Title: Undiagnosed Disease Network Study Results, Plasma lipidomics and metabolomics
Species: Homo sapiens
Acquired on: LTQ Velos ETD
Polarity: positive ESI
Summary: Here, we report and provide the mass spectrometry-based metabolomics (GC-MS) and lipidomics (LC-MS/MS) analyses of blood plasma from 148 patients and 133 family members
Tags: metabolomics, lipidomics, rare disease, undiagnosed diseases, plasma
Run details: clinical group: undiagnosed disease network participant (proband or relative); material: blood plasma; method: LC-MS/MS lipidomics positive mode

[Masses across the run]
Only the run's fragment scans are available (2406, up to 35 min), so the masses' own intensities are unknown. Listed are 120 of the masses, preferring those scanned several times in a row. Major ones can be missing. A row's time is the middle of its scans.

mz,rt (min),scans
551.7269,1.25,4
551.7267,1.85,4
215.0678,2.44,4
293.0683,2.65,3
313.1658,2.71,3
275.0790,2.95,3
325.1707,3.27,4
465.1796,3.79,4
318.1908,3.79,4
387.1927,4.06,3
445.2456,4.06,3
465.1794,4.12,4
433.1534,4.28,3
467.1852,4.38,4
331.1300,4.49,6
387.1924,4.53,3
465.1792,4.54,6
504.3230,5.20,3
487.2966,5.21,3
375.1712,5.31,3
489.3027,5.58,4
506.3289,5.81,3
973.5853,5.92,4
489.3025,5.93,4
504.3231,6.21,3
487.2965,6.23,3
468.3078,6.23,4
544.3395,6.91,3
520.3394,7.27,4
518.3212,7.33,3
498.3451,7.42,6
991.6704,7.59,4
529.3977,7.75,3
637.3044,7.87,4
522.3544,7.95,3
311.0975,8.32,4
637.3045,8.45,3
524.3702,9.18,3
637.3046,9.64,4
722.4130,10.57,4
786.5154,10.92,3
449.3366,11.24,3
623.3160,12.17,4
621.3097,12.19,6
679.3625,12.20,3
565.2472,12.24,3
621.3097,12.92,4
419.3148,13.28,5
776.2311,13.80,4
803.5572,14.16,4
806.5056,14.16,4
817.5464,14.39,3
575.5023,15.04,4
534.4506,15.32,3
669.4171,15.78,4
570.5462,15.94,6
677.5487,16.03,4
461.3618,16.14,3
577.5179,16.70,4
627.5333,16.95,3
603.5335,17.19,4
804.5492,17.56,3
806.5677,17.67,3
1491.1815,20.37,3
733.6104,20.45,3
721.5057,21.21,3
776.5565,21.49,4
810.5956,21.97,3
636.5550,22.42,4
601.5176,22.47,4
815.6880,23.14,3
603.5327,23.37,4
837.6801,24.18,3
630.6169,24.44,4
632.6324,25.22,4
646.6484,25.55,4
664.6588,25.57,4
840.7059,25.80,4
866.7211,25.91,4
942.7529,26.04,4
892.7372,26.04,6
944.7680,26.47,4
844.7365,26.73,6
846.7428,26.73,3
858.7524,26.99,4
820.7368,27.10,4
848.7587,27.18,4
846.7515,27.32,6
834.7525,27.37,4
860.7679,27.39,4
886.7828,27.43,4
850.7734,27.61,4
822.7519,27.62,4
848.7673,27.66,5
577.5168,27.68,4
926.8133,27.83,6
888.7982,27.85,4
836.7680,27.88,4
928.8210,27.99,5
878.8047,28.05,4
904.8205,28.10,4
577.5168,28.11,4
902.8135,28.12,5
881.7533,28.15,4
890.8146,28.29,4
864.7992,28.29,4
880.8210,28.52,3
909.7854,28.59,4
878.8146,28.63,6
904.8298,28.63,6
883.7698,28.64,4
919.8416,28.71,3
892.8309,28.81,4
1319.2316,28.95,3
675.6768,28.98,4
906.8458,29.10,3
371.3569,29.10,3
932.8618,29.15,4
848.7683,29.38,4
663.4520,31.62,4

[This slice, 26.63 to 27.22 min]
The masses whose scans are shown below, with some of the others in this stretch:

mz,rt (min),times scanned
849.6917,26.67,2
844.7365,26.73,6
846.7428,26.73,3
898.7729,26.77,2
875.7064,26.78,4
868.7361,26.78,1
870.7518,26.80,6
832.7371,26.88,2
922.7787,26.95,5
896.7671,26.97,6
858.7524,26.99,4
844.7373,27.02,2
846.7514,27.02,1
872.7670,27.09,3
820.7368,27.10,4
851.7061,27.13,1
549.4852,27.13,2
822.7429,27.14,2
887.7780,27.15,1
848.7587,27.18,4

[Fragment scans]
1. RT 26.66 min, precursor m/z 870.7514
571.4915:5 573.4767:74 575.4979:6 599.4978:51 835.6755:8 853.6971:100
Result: Composition C55H100NO6+; not identified further.

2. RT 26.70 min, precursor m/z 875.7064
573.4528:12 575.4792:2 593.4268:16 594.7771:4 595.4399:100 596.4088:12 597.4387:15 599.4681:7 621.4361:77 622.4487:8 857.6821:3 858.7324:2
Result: Composition C55H96NaO6+; not identified further. A better scan would help confirm this.

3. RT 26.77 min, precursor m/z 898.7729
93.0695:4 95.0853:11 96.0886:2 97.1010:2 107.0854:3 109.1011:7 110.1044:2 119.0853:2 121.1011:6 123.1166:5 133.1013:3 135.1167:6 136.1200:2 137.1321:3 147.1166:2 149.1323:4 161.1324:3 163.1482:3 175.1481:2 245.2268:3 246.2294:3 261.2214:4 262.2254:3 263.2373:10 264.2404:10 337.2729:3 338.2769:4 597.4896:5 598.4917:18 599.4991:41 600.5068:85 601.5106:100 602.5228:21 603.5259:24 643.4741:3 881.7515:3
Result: Composition C57H102NO6+; not identified further. What was isolated is the M+2 isotope of that ion.

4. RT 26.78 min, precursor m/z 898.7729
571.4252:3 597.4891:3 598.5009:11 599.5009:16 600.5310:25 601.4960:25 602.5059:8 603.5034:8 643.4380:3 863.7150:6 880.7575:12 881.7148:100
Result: Ion formula probably C57H102NO6+. What was isolated is the M+2 isotope of that ion.

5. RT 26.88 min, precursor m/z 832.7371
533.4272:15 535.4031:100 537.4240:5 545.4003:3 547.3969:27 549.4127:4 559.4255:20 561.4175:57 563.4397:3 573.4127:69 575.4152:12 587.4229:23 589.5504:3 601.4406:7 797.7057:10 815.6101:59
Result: Ion formula probably C52H98NO6+. Much of the strong signal is not assigned to this ion.

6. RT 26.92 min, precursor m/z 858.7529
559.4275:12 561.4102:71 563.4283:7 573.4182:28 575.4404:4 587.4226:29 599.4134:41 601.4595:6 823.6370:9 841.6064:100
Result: Composition C54H100NO6+; not identified further. A better scan would help confirm this. Much of the strong signal is not assigned to this ion.

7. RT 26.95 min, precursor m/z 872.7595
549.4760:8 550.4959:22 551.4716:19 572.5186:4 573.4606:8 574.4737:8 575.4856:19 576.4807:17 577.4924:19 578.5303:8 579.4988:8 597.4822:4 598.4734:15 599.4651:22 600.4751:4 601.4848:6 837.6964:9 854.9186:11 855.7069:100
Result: Composition C55H100NO6+; not identified further. What was isolated is the M+2 isotope of that ion.

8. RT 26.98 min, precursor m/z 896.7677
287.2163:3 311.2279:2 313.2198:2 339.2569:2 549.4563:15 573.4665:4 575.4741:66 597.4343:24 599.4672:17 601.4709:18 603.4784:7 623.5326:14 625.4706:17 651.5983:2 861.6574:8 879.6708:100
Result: Ion formula probably C57H102NO6+. Much of the strong signal is not assigned to this ion.

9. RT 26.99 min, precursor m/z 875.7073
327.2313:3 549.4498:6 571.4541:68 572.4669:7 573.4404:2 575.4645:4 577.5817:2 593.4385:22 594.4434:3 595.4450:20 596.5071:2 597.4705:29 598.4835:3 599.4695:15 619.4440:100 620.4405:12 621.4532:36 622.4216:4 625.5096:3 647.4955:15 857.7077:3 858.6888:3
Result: Ion formula probably C55H96NaO6+. A better scan would help confirm this.

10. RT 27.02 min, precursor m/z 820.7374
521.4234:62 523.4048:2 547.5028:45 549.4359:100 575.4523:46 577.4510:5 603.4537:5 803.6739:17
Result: Ion formula probably C51H98NO6+.

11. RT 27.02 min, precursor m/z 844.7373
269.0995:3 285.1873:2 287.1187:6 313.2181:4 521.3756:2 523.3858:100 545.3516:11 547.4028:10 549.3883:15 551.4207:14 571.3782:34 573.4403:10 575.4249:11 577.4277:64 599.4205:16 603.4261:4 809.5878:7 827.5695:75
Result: Ion formula probably C53H98NO6+. A better scan would help confirm this. Much of the strong signal is not assigned to this ion.

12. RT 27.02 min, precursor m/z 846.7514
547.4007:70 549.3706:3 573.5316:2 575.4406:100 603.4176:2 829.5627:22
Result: Ion formula probably C53H100NO6+. A better scan would help confirm this. Much of the strong signal is not assigned to this ion.

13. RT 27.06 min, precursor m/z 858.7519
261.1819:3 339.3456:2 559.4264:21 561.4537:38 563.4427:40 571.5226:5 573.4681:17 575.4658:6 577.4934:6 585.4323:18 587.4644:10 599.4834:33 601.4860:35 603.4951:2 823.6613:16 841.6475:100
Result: Composition C54H100NO6+; not identified further. A better scan would help confirm this. Much of the strong signal is not assigned to this ion.

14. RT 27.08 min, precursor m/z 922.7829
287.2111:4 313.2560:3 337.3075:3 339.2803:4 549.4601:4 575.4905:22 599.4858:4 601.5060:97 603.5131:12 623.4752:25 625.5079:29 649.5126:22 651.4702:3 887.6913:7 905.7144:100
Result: Composition C59H104NO6+; not identified further.

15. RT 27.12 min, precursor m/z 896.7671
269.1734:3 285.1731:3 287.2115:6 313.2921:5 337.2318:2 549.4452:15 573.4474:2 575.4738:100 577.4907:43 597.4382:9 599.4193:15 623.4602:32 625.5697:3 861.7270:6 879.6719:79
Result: Ion formula probably C57H102NO6+. Much of the strong signal is not assigned to this ion.

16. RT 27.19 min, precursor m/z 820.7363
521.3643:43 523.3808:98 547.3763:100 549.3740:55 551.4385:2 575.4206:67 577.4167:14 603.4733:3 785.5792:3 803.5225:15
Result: Ion formula probably C51H98NO6+. A better scan would help confirm this. Much of the strong signal is not assigned to this ion.

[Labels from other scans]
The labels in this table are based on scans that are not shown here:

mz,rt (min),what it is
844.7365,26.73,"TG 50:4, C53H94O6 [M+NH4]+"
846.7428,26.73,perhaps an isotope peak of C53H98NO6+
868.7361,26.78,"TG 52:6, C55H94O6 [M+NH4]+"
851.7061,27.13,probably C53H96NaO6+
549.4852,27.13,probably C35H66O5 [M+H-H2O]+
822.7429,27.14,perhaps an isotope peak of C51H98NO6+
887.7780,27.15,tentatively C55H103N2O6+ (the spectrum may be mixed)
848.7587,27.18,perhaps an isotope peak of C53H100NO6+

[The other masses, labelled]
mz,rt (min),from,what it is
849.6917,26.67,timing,probably [M+Na]+ of the molecule that gives 844.7365 (TG 50:4)
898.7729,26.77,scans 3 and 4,perhaps an isotope peak of C57H102NO6+
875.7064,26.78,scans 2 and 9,probably C55H96NaO6+
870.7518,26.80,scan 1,probably C55H100NO6+
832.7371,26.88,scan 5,tentatively C52H98NO6+ (the spectrum may be mixed)
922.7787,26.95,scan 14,probably C59H104NO6+
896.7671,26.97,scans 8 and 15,tentatively C57H102NO6+ (the spectrum may be mixed)
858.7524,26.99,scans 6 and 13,probably C54H100NO6+ (the spectrum may be mixed)
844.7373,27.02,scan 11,tentatively C53H98NO6+ (the spectrum may be mixed)
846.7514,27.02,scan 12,tentatively C53H100NO6+ (the spectrum may be mixed)
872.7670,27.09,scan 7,perhaps an isotope peak of C55H100NO6+
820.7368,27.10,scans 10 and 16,tentatively C51H98NO6+

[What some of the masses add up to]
- At 26.73 min, 2 masses probably come from one molecule, TG 50:4 (C53H94O6): 844.7365 [M+NH4]+ and 849.6917 [M+Na]+.